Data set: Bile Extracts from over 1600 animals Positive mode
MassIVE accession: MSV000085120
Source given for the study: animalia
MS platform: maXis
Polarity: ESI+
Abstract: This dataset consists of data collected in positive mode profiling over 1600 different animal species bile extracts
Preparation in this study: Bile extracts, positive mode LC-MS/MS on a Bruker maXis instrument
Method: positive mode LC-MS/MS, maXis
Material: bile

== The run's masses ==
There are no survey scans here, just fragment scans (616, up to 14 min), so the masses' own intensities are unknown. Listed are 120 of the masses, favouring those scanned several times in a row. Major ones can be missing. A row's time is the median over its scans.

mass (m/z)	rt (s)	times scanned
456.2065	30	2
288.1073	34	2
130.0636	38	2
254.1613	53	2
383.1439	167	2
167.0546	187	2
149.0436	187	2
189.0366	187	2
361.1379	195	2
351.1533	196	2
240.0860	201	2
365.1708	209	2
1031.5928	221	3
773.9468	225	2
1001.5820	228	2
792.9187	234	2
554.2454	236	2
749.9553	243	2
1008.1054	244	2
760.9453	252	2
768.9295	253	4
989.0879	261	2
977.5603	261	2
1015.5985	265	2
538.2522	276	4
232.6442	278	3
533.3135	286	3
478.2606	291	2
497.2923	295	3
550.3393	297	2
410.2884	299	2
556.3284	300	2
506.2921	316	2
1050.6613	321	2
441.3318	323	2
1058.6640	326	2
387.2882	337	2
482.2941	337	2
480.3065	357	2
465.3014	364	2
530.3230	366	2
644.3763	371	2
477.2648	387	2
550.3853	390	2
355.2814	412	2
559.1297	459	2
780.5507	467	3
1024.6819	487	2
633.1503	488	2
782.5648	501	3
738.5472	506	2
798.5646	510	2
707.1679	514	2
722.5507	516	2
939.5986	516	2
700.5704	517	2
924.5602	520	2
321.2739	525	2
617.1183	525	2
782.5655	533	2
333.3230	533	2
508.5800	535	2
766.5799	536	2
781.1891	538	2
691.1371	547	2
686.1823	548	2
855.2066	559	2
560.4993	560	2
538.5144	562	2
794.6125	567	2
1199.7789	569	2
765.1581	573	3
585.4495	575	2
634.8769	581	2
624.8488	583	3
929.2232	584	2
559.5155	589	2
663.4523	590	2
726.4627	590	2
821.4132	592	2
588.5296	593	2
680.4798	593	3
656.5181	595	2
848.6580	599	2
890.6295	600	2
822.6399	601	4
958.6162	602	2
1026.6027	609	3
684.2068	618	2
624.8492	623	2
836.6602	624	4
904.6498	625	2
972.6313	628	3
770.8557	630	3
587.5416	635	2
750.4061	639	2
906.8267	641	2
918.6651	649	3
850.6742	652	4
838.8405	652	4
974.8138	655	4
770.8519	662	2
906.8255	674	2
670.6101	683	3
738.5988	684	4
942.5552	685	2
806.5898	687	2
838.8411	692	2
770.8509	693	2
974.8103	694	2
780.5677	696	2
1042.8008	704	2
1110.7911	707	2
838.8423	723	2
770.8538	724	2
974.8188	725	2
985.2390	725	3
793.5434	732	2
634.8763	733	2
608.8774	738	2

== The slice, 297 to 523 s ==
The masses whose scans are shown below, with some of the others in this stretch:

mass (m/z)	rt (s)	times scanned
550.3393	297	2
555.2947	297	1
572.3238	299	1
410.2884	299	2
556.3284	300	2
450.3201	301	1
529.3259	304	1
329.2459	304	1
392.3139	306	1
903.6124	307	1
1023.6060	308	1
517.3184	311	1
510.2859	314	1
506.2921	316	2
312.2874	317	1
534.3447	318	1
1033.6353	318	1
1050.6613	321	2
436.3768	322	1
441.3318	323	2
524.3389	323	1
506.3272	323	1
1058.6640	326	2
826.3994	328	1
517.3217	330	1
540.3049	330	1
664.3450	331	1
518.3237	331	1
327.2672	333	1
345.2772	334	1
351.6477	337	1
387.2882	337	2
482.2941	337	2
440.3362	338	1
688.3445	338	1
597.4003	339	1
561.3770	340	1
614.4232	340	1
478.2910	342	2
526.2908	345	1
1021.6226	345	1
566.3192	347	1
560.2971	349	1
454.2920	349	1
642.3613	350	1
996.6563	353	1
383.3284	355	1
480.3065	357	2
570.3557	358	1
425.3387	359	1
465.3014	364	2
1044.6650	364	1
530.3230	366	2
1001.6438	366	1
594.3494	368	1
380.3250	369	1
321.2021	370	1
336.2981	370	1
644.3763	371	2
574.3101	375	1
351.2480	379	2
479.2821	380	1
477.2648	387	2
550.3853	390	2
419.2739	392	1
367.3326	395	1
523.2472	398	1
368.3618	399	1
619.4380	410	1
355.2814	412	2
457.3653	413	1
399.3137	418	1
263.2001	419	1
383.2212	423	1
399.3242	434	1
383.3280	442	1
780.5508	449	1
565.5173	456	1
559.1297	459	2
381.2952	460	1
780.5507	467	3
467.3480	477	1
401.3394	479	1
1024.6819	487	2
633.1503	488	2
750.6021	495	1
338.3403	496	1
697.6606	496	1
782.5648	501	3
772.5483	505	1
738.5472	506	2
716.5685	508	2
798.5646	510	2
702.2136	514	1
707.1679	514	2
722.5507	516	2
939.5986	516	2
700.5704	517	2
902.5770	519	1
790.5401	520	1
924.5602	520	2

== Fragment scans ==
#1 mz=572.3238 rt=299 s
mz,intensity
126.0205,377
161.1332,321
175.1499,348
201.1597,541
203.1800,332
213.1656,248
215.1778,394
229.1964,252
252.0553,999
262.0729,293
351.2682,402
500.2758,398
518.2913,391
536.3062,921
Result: Ion formula C29H50NO8S+; adduct and structure open.
Assigned peaks:
- 518.2913: C29H44NO5S+ (3 H2O lost)
- 351.2682: C22H39OS+
- 262.0729: C10H16NO5S+
- 229.1964: C14H29S+
- 215.1778: C16H23+
- 213.1656: C13H25S+
- 175.1499: C10H23S+
- 161.1332: C9H21S+
- 126.0205: C2H8NO3S+

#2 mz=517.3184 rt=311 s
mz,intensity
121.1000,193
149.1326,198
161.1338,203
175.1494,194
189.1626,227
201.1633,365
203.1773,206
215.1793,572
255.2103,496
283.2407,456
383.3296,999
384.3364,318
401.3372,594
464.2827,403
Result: Level 3: related to the [M+H-H2O]+ ion of a known compound, CC(CCCC(C)(O)COS(=O)(=O)O)C1CCC2C3C(O)CC4CC(O)CCC4(C)C3CC(O)C12C, with +H2 (+2.0157 Da). That gives C27H49O7S+. The link is tentative.
Assigned peaks:
- 383.3296: C24H47OS+
- 203.1773: C15H23+
- 201.1633: C15H21+
- 189.1626: C14H21+
- 175.1494: C10H23S+
- 161.1338: C9H21S+
- 149.1326: C11H17+
- 121.1000: C9H13+

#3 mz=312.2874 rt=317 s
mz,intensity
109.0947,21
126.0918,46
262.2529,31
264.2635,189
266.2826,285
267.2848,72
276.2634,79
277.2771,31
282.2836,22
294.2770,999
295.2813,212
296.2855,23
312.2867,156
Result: Ion formula C19H38NO2+; adduct and structure open. This scan alone may not settle the call.
Assigned peaks:
- 312.2867: C19H38NO2+ (precursor)
- 294.2770: C19H36NO+ (H2O lost)
- 266.2826: C18H36N+ (CH2O2 lost)
- 126.0918: C7H12NO+

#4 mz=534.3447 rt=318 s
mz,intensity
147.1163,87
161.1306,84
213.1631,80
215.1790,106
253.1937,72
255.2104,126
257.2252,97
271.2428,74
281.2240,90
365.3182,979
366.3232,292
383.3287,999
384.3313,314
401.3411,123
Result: Ion formula probably C27H52NO7S+.
Assigned peaks:
- 401.3411: C24H49O2S+
- 383.3287: C24H47OS+
- 365.3182: C24H45S+
- 281.2240: C21H29+
- 257.2252: C19H29+
- 253.1937: C19H25+
- 215.1790: C16H23+
- 213.1631: C16H21+
- 161.1306: C12H17+
- 147.1163: C11H15+

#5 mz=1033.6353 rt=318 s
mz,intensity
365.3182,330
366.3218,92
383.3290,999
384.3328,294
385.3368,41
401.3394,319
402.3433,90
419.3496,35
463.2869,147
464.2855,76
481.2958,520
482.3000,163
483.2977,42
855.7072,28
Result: Ion formula probably C54H97O14S2+.

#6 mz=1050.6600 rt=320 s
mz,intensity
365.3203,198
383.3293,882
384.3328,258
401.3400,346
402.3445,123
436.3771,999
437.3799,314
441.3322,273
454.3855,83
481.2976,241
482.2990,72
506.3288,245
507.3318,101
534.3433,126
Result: C54H100NO14S2+; most likely C27H48O7S as [2M+NH4]+. No structure assigned. This ion alone may not settle the call.
Assigned peaks:
- 454.3855: C27H52NO4+
- 441.3322: C29H45O3+
- 436.3771: C27H50NO3+

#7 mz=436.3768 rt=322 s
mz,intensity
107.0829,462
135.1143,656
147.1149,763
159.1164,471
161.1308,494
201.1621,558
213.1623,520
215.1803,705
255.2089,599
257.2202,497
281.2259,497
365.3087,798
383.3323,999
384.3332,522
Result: Ion formula probably C27H50NO3+.

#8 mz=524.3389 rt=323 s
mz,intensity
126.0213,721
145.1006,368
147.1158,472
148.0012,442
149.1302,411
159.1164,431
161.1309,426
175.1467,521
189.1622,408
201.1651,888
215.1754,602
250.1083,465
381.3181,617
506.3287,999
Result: Tentatively 3alpha,7alpha-dihydroxy-5beta-cholestan-26-oyl taurine, CC(CCCC(C)C1CCC2C3C(O)CC4CC(O)CCC4(C)C3CCC12C)C(=O)NCCS(=O)(=O)O or a related isomer (C29H51NO6S, [M+H-H2O]+).
Assigned peaks:
- 506.3287: C29H48NO4S+ (H2O lost)
- 381.3181: C24H45OS+
- 201.1651: C12H25S+
- 189.1622: C14H21+
- 175.1467: C13H19+
- 161.1309: C12H17+
- 159.1164: C12H15+
- 149.1302: C11H17+
- 147.1158: C11H15+
- 145.1006: C11H13+
- 126.0213: C2H8NO3S+
Structure candidates for C29H51NO6S [M+H-H2O]+, most likely first:
- 41% 3alpha,7alpha-dihydroxy-5beta-cholestan-26-oyl taurine, CC(CCCC(C)C1CCC2C3C(O)CC4CC(O)CCC4(C)C3CCC12C)C(=O)NCCS(=O)(=O)O
- 59% something else

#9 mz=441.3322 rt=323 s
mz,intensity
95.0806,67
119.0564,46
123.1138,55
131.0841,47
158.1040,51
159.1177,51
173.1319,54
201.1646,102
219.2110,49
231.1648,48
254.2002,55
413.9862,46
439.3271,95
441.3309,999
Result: Ion formula probably C27H46NaO3+. This scan alone may not settle the call.

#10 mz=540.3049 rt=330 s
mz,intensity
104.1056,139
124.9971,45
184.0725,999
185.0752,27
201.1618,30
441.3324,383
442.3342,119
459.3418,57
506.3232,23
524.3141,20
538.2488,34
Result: Ion formula C26H48NNaO7P+; adduct and structure open. This scan alone may not settle the call.
Assigned peaks:
- 104.1056: C5H14NO+

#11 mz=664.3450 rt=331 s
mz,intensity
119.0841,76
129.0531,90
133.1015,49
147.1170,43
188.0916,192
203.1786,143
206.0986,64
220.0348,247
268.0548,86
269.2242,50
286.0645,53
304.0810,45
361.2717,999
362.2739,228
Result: C31H55NO12P+; most likely C31H54NO12P as [M+H]+. No structure assigned.
Assigned peaks:
- 361.2717: C23H37O3+
- 304.0810: C15H14NO6+
- 269.2242: C20H29+
- 268.0548: C8H15NO7P+
- 220.0348: C7H11NO5P+
- 203.1786: C15H23+
- 188.0916: C8H14NO4+
- 147.1170: C11H15+
- 133.1015: C10H13+
- 129.0531: C6H9O3+
- 119.0841: C9H11+
Structure candidates for C31H54NO12P [M+H]+, most likely first:
- 15% CCCCCC=CCC=CCC=CCC=CCCCC(=O)OC(CO)COP(=O)(O)OCCNCC1(O)OCC(O)C(O)C1O (in silico)
- 5% CCCCCC=CCC=CCC=CCC=CCCCC(=O)OCC(O)COP(=O)(O)OCCNCC1(O)OCC(O)C(O)C1O (in silico)
- 80% something else

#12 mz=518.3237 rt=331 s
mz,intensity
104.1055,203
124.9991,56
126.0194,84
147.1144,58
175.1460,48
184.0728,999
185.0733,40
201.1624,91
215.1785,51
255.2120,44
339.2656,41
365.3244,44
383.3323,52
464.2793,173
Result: LPC 18:3, C26H48NO7P, [M+H]+; lysophosphatidylcholine by its class-specific fragments.
Assigned peaks:
- 215.1785: C16H23+
- 201.1624: C15H21+
- 175.1460: C13H19+
- 147.1144: C11H15+
- 124.9991: C2H6O4P+
- 104.1055: C5H14NO+

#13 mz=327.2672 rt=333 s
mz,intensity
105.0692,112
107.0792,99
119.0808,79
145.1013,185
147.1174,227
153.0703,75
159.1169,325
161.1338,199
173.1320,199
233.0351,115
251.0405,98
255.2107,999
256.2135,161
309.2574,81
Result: Ion formula probably C23H35O+.
Assigned peaks:
- 309.2574: C23H33+ (H2O lost)
- 255.2107: C19H27+ (C4H8O lost)
- 173.1320: C13H17+
- 159.1169: C12H15+
- 153.0703: C12H9+
- 147.1174: C11H15+
- 145.1013: C11H13+
- 105.0692: C8H9+
Structure candidates, most likely first:
- 11% CC(=O)C(C)C1CCC2C3CC=C4CC(O)CCC4(C)C3CCC12C as [M+H-H2O]+
- 9% CC(=O)C(C)C1CCC2C3CCC4CC(O)CCC4(C)C3CC(O)C12C as [M+H-2H2O]+ (in silico)
- 4% CC(=O)C(C)C1CCC2C3C(O)CC4CC(O)CCC4(C)C3CCC12C as [M+H-2H2O]+ (in silico)
- 76% something else

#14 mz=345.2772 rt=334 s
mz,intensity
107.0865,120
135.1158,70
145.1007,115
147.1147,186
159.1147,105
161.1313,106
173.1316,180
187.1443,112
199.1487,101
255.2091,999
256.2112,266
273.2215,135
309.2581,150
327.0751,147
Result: Ion formula C23H37O2+; adduct and structure open.
Assigned peaks:
- 309.2581: C23H33+ (2 H2O lost)
- 273.2215: C19H29O+ (C4H8O lost)
- 255.2091: C19H27+ (C4H10O2 lost)
- 199.1487: C15H19+
- 173.1316: C13H17+
- 161.1313: C12H17+
- 159.1147: C12H15+
- 147.1147: C11H15+
- 145.1007: C11H13+
- 135.1158: C10H15+
Structure candidates for C23H36O2 [M+H]+, most likely first:
- 39% CC(=O)C(C)C1CCC2C3CC=C4CC(O)CCC4(C)C3CCC12C
- 4% C=C=CC(O)C1CCC2C3CCC4CC(O)CCC4(C)C3CCC12C
- 4% CC(=O)C(C)C1CCC2C3CCC4C(CCC5(O)CC45)C3CCC12C
- 4% CC(C1CO1)C1CCC2C3CC=C4CC(O)CCC4(C)C3CCC12C
- 49% something else

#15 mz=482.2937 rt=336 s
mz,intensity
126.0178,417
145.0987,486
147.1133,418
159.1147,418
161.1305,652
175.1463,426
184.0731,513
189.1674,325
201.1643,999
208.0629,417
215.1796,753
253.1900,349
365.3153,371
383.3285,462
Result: Low-mass fragments fit 126.0178 C5H4NO3+. Formula: undetermined. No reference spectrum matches. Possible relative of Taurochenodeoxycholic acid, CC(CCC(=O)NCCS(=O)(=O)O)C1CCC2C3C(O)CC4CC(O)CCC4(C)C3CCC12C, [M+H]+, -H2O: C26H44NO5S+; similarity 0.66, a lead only.

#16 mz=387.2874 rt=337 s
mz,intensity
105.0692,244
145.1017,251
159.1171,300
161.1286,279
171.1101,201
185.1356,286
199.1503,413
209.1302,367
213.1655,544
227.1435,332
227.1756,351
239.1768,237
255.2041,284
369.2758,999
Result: Ion formula C25H39O3+; adduct and structure open. Class: Steroids and steroid derivatives.
Assigned peaks:
- 369.2758: C25H37O2+ (H2O lost)
- 239.1768: C18H23+
- 227.1435: C16H19O+
- 209.1302: C16H17+
- 159.1171: C12H15+
- 145.1017: C11H13+
- 105.0692: C8H9+
Structure candidates for C25H42O5 [M+H-2H2O]+, most likely first:
- 11% Homocholic acid, CC(CCCC(=O)O)C1CCC2C3C(O)CC4CC(O)CCC4(C)C3CC(O)C12C
- 89% something else

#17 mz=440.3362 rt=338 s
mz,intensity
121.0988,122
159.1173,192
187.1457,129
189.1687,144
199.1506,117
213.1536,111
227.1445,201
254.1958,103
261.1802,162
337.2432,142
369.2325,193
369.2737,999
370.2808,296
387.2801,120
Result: C25H46NO5+; most likely C25H42O5 as [M+NH4]+. No structure assigned.
Assigned peaks:
- 369.2737: C25H37O2+
- 187.1457: C14H19+
- 159.1173: C12H15+
- 121.0988: C9H13+
Structure candidates for C25H42O5 [M+NH4]+, most likely first:
- 21% Cholic Acid, Methyl Ester, COC(=O)CCC(C)C1CCC2C3C(O)CC4CC(O)CCC4(C)C3CC(O)C12C
- 17% CC(CC(C)C1CCC2C3C(O)CC4CC(O)CCC4(C)C3CC(O)C12C)C(=O)O
- 12% CCC12C(O)CC3C(C(O)CC4CC(O)CCC43C)C1CCC2C(C)CCC(=O)O
- 50% something else

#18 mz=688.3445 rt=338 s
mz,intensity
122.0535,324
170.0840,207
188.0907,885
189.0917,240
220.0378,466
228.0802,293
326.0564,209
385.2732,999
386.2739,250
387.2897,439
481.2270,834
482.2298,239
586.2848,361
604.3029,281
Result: Tentatively CCC=CCC=CCC=CCC=CCC=CCC=CCCC(=O)OC(CO)COP(=O)(O)OCCNCC1(O)OCC(O)C(O)C1O or a related isomer (C33H54NO12P, [M+H]+). This scan alone may not settle the call.
Assigned peaks:
- 387.2897: C25H39O3+
- 385.2732: C25H37O3+
- 228.0802: C17H10N+
- 188.0907: C8H14NO4+
Structure candidates for C33H54NO12P [M+H]+, most likely first:
- 27% CCC=CCC=CCC=CCC=CCC=CCC=CCCC(=O)OC(CO)COP(=O)(O)OCCNCC1(O)OCC(O)C(O)C1O
- 24% CCC=CCC=CCC=CCC=CCC=CCC=CCCC(=O)OCC(O)COP(=O)(O)OCCNCC1(O)OCC(O)C(O)C1O
- 49% something else

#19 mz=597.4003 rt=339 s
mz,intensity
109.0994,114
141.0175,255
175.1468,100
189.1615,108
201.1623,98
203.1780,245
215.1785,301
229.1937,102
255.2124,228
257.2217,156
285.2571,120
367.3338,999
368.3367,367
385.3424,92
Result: C33H57O9+; most likely C33H56O9 as [M+H]+. No structure assigned. Class: Steroids and steroid derivatives.
Assigned peaks:
- 385.3424: C27H45O+
- 367.3338: C27H43+
- 285.2571: C21H33+
- 229.1937: C17H25+
- 215.1785: C16H23+
- 203.1780: C15H23+
- 201.1623: C15H21+
- 189.1615: C14H21+
- 175.1468: C13H19+
- 141.0175: C6H5O4+
- 109.0994: C8H13+

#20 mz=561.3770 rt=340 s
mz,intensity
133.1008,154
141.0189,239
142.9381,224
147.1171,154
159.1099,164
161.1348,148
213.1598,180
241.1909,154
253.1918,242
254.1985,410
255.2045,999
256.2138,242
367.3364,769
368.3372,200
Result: Ion formula probably C33H53O7+. This scan alone may not settle the call. Some main peaks are unassigned, so the spectrum may be mixed.

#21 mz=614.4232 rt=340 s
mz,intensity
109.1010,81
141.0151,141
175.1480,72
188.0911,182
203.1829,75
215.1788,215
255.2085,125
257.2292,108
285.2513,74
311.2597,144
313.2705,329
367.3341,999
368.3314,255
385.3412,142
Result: Elutes with scan 19, and the two masses fit one molecule, C33H56O9, as [M+H]+ there and [M+NH4]+ here. That would make the ion C33H60NO9+.

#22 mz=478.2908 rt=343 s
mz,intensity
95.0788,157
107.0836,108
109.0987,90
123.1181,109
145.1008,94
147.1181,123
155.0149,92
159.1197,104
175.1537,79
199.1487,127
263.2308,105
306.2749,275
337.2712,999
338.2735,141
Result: lysophosphatidylethanolamine; LPE 18:2; C23H44NO7P; [M+H]+.
Assigned peaks:
- 337.2712: C21H37O3+
- 306.2749: C20H36NO+
- 199.1487: C15H19+
- 145.1008: C11H13+
- 107.0836: C8H11+

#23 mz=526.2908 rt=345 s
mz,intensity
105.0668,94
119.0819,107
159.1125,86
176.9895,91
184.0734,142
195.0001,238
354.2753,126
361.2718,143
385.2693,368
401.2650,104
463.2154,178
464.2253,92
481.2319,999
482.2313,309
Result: Ion formula probably C27H45NO7P+.
Assigned peaks:
- 482.2313: C24H37NO7P+ (C3H8 lost)
- 481.2319: C25H38O7P+ (C2H7N lost)
- 361.2718: C23H37O3+

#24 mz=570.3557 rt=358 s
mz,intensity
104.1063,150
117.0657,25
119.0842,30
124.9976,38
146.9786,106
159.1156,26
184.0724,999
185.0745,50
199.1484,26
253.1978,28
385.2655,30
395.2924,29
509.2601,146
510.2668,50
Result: C30H53NO7P+; most likely C30H52NO7P as [M+H]+. No structure assigned. Class: Glycerophospholipids. This scan alone may not settle the call.
Assigned peaks:
- 184.0724: C5H15NO4P+
- 104.1063: C5H14NO+

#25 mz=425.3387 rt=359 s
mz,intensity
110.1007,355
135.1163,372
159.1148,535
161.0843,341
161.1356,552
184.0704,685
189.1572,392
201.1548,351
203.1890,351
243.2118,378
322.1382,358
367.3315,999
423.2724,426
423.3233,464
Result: Low-mass fragments fit 135.1163 C10H15+. Formula: undetermined. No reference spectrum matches.

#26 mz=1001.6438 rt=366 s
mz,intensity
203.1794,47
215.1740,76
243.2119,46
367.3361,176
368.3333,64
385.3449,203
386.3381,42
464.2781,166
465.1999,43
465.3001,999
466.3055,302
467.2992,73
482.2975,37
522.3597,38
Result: Ion formula probably C54H97O12S2+.
Assigned peaks:
- 243.2119: C15H31S+
- 203.1794: C15H23+
Structure candidates for C27H48O6S [2M+H]+, most likely first:
- 10% CC(C)C(CCC(C)C1CCC2C3C(O)CC4CC(O)CCC4(C)C3CCC12C)OS(=O)(=O)O
- 7% CC(CCCC(C)C1CCC2C3C(O)CC4CC(O)CCC4(C)C3CCC12C)COS(=O)(=O)O (in silico)
- 83% something else

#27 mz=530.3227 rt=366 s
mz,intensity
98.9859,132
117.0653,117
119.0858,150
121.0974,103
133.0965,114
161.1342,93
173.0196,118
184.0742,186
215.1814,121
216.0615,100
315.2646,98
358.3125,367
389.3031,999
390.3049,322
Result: Ion formula C27H49NO7P+; adduct and structure open.
Assigned peaks:
- 389.3031: C25H41O3+
- 315.2646: C22H35O+
- 216.0615: C5H15NO6P+
- 173.0196: C3H10O6P+
- 119.0858: C9H11+

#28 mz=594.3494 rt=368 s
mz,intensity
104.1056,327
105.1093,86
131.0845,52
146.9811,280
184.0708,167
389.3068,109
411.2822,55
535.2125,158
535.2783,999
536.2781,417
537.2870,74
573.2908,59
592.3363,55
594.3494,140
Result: Tentatively the lipid LPC 22:4 (C30H54NO7P, [M+Na]+).
Assigned peaks:
- 594.3494: C30H54NNaO7P+ (precursor)
- 537.2870: C27H47NaO7P+ (C3H7N lost)
- 535.2783: C27H45NaO7P+ (C3H9N lost)
- 146.9811: C2H5NaO4P+
- 131.0845: C10H11+
- 104.1056: C5H14NO+

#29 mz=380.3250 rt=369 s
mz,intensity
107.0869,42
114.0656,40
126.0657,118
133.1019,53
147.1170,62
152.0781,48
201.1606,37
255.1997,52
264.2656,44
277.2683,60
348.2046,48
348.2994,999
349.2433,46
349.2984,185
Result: Ion formula probably C22H42N3O2+. This scan alone may not settle the call.
Assigned peaks:
- 348.2994: C21H38N3O+ (CH4O lost)
- 264.2656: C18H34N+
- 147.1170: C11H15+
- 133.1019: C10H13+
- 126.0657: C5H8N3O+
- 114.0656: C4H8N3O+

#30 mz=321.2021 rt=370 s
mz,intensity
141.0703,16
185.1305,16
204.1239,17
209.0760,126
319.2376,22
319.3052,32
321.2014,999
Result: Ion formula probably C17H30NaO4+. This scan alone may not settle the call.
Assigned peaks:
- 321.2014: C17H30NaO4+ (precursor)
- 209.0760: C9H14NaO4+
- 141.0703: C11H9+
Structure candidates for C17H30O4 [M+Na]+, most likely first:
- 10% 2-dodecyl-3-methylbut-2-enedioic acid, CCCCCCCCCCCCC(C(=O)O)=C(C)C(=O)O
- 90% something else

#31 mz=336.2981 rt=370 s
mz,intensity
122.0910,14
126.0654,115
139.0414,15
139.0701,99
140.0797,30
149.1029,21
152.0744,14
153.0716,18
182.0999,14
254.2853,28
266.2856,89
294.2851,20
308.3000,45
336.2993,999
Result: Ion formula probably C20H38N3O+. This scan alone may not settle the call.

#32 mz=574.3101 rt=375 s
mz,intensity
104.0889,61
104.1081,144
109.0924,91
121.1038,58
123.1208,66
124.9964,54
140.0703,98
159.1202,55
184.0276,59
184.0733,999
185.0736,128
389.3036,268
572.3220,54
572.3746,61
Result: Ion formula probably C28H49NO9P+. This scan alone may not settle the call.
Assigned peaks:
- 389.3036: C25H41O3+
- 140.0703: C7H10NO2+

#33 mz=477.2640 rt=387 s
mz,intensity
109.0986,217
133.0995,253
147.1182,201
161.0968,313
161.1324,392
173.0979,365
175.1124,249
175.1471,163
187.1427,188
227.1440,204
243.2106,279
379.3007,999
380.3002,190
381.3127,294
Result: Formula candidates: C27H41O5S+ 0.13. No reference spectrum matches.

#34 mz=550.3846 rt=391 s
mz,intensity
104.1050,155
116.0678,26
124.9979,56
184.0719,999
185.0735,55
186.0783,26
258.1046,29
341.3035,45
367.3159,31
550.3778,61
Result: [M+H]+ of LPC 20:1, C28H56NO7P (rule-based lipid annotation).
Assigned peaks:
- 550.3778: C28H57NO7P+ (precursor)
- 341.3035: C21H41O3+
- 184.0719: C5H15NO4P+
- 124.9979: C2H6O4P+
- 104.1050: C5H14NO+

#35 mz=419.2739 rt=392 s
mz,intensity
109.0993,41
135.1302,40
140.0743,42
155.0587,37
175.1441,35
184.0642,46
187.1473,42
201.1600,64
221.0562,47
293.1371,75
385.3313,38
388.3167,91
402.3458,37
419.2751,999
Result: Ion formula probably C25H39O5+. This scan alone may not settle the call.

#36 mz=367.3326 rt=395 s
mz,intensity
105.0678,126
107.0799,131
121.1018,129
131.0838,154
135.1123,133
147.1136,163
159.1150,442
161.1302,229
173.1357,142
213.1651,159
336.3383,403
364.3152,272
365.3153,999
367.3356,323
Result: Ion formula C27H43+; adduct and structure open. This scan alone may not settle the call.

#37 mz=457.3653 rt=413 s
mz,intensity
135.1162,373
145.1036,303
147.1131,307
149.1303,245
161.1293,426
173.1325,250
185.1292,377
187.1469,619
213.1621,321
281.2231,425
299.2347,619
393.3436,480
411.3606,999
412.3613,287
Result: Ion formula C30H49O3+; adduct and structure open.
Assigned peaks:
- 411.3606: C29H47O+ (CH2O2 lost)
- 299.2347: C21H31O+
- 281.2231: C21H29+
- 213.1621: C16H21+
- 187.1469: C14H19+
- 173.1325: C13H17+
- 149.1303: C11H17+
- 135.1162: C10H15+

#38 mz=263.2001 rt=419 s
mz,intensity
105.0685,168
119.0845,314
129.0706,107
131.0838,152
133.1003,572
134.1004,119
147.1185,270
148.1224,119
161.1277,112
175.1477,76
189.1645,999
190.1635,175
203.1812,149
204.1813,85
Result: Ion formula C17H27O2+; adduct and structure open.
Assigned peaks:
- 189.1645: C14H21+ (C3H6O2 lost)
- 175.1477: C13H19+ (C4H8O2 lost)
- 133.1003: C10H13+
- 131.0838: C10H11+
- 129.0706: C10H9+
- 119.0845: C9H11+
- 105.0685: C8H9+

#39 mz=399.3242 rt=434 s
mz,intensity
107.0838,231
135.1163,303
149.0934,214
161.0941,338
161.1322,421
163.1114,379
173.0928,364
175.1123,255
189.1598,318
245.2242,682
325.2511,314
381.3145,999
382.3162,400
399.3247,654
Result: Ion formula C27H43O2+; adduct and structure open. Class: Steroids and steroid derivatives.
Assigned peaks:
- 399.3247: C27H43O2+ (precursor)
- 381.3145: C27H41O+ (H2O lost)
- 325.2511: C23H33O+ (C4H10O lost)
- 245.2242: C18H29+
- 175.1123: C12H15O+
- 163.1114: C11H15O+
- 161.1322: C12H17+
- 161.0941: C11H13O+
- 135.1163: C10H15+
- 107.0838: C8H11+

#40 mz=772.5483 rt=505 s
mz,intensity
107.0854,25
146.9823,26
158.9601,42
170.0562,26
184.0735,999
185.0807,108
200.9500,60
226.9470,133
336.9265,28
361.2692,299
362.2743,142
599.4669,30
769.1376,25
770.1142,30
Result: Tentatively the lipid PC 34:3;O (C42H78NO9P, [M+H]+).
Assigned peaks:
- 361.2692: C23H37O3+
- 185.0807: C9H13O4+

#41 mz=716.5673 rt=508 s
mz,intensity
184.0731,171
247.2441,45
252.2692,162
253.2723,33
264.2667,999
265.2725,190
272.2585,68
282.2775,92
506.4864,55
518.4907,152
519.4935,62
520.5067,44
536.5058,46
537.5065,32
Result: C40H78NO9+; most likely C40H77NO9 as [M+H]+. No structure assigned.
Assigned peaks:
- 520.5067: C34H66NO2+
- 518.4907: C34H64NO2+
- 506.4864: C33H64NO2+
- 282.2775: C18H36NO+
- 272.2585: C16H34NO2+
- 264.2667: C18H34N+
- 252.2692: C17H34N+

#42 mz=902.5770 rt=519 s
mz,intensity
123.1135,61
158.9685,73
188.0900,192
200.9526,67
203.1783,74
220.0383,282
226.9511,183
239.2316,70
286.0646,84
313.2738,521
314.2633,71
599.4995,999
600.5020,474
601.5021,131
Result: Tentatively CCCCCC=CCC=CCC=CCC=CCCCC(=O)OC(COC(=O)CCCCCCCCCCCCCCC)COP(=O)(O)OCCNCC1(O)OCC(O)C(O)C1O or a related isomer (C47H84NO13P, [M+H]+). Class: Glycerophospholipids.
Assigned peaks:
- 599.4995: C39H67O4+
- 203.1783: C15H23+
- 188.0900: C8H14NO4+
- 158.9685: CH4O7P+

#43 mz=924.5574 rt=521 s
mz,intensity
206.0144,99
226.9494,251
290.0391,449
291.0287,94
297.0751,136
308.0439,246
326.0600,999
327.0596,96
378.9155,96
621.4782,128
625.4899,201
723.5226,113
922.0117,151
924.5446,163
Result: Appears at about the same time as scan 42, and the two masses fit one molecule, C47H84NO13P, as [M+H]+ there and [M+Na]+ here. Tentatively CCCCCC=CCC=CCC=CCC=CCCCC(=O)OC(COC(=O)CCCCCCCCCCCCCCC)COP(=O)(O)OCCNCC1(O)OCC(O)C(O)C1O or a related isomer (C47H84NO13P, [M+Na]+). This ion alone may not settle the call.

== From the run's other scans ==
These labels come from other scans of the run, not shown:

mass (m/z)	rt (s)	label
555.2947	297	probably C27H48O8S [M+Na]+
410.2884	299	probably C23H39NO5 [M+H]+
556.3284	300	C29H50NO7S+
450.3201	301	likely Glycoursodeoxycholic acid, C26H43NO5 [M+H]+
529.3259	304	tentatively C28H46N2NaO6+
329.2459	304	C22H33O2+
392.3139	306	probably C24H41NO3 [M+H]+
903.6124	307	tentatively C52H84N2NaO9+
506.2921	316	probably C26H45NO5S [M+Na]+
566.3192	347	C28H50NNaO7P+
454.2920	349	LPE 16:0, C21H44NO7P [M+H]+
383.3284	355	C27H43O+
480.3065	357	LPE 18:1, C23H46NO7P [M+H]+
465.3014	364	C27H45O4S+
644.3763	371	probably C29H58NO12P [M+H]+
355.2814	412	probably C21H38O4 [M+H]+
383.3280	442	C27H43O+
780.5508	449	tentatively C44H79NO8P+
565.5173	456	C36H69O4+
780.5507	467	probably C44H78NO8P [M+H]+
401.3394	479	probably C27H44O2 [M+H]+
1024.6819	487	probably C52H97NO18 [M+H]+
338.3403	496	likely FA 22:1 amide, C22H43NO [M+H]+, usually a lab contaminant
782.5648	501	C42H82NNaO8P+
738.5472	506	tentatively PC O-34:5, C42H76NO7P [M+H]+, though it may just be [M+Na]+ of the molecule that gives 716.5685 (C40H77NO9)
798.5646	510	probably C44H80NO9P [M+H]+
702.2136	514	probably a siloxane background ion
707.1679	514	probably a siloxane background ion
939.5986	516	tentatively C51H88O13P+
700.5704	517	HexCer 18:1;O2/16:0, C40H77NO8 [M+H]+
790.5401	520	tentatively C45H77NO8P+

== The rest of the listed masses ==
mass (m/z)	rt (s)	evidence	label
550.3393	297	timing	probably [M+NH4]+ of the molecule that gives 555.2947 (C27H48O8S)
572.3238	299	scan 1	C29H50NO8S+
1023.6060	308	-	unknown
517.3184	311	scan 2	C27H49O7S+
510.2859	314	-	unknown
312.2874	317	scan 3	probably C19H38NO2+
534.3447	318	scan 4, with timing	probably [M+NH4]+ of the molecule that gives 1050.6613 (C27H48O7S)
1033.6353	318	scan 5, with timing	probably [2M+H]+ of the molecule that gives 1050.6613 (C27H48O7S)
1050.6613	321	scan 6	probably C27H48O7S [2M+NH4]+
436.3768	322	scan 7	tentatively C27H50NO3+
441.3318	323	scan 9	tentatively C27H46NaO3+
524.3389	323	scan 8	tentatively 3alpha,7alpha-dihydroxy-5beta-cholestan-26-oyl taurine or an isomer, C29H51NO6S [M+H-H2O]+
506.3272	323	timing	probably [M+H-2H2O]+ of the molecule that gives 524.3389 (C29H51NO6S)
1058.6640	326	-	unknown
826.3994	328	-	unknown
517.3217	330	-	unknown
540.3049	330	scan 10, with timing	probably [M+Na]+ of the molecule that gives 518.3237 (LPC 18:3)
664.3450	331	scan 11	probably C31H54NO12P [M+H]+
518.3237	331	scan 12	LPC 18:3, C26H48NO7P [M+H]+
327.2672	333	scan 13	tentatively C23H35O+
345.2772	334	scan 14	C23H37O2+
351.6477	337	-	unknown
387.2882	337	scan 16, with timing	probably [M+H-2H2O]+ of the molecule that gives 440.3362 (C25H42O5)
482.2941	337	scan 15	unknown
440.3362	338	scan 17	probably C25H42O5 [M+NH4]+
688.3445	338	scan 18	tentatively CCC=CCC=CCC=CCC=CCC=CCC=CCCC(=O)OC(CO)COP(=O)(O)OCCNCC1(O)OCC(O)C(O)C1O or an isomer, C33H54NO12P [M+H]+
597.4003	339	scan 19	probably C33H56O9 [M+H]+
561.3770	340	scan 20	tentatively C33H53O7+ (the spectrum may be mixed)
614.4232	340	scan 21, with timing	probably [M+NH4]+ of the molecule that gives 597.4003 (C33H56O9)
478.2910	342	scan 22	LPE 18:2, C23H44NO7P [M+H]+
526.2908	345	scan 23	tentatively C27H45NO7P+
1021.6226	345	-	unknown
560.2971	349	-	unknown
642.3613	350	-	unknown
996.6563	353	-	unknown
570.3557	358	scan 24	probably C30H52NO7P [M+H]+
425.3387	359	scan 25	unknown
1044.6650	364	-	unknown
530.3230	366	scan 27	C27H49NO7P+
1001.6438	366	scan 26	tentatively C54H97O12S2+
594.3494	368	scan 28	tentatively LPC 22:4, C30H54NO7P [M+Na]+
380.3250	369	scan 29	tentatively C22H42N3O2+
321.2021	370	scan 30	tentatively C17H30NaO4+
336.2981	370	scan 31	tentatively C20H38N3O+
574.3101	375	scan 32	tentatively C28H49NO9P+
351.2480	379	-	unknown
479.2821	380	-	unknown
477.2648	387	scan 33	unknown
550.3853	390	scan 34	LPC 20:1, C28H56NO7P [M+H]+
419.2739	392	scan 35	tentatively C25H39O5+
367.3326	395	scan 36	probably C27H43+
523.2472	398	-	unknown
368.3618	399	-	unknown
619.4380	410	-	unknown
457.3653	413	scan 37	C30H49O3+
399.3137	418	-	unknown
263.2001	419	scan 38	C17H27O2+
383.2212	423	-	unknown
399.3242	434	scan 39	C27H43O2+
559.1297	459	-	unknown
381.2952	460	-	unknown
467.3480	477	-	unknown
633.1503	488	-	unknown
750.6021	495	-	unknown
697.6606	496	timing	probably [2M+Na]+ of the molecule that gives 338.3403 (likely FA 22:1 amide), usually a lab contaminant
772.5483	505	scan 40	tentatively PC 34:3;O, C42H78NO9P [M+H]+
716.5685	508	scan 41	probably C40H77NO9 [M+H]+
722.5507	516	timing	probably [M+Na]+ of the molecule that gives 700.5704 (HexCer 18:1;O2/16:0)
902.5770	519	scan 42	tentatively CCCCCC=CCC=CCC=CCC=CCCCC(=O)OC(COC(=O)CCCCCCCCCCCCCCC)COP(=O)(O)OCCNCC1(O)OCC(O)C(O)C1O or an isomer, C47H84NO13P [M+H]+
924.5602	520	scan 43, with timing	probably [M+Na]+ of the molecule that gives 902.5770 (C47H84NO13P)

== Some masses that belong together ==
- At 297 s, 2 masses probably come from one molecule, C27H48O8S: 555.2947 [M+Na]+ and 550.3393 [M+NH4]+.
- At 321 s, 3 masses probably come from one molecule, C27H48O7S: 1050.6613 [2M+NH4]+, 534.3447 [M+NH4]+ and 1033.6353 [2M+H]+.
- At 323 s, 2 masses probably come from one molecule, tentatively 3alpha,7alpha-dihydroxy-5beta-cholestan-26-oyl taurine or an isomer (C29H51NO6S): 524.3389 [M+H-H2O]+ and 506.3272 [M+H-2H2O]+.
- At 331 s, 2 masses probably come from one molecule, LPC 18:3 (C26H48NO7P): 518.3237 [M+H]+ and 540.3049 [M+Na]+.
- At 338 s, 2 masses probably come from one molecule, C25H42O5: 440.3362 [M+NH4]+ and 387.2882 [M+H-2H2O]+.
- At 339 s, 2 masses probably come from one molecule, C33H56O9: 597.4003 [M+H]+ and 614.4232 [M+NH4]+.
- At 496 s, 2 masses probably come from one molecule, likely FA 22:1 amide (C22H43NO), usually a lab contaminant: 338.3403 [M+H]+ and 697.6606 [2M+Na]+.
- At 517 s, 2 masses probably come from one molecule, HexCer 18:1;O2/16:0 (C40H77NO8): 700.5704 [M+H]+ and 722.5507 [M+Na]+.
- At 519 s, 2 masses probably come from one molecule, tentatively CCCCCC=CCC=CCC=CCC=CCCCC(=O)OC(COC(=O)CCCCCCCCCCCCCCC)COP(=O)(O)OCCNCC1(O)OCC(O)C(O)C1O or an isomer (C47H84NO13P): 902.5770 [M+H]+ and 924.5602 [M+Na]+.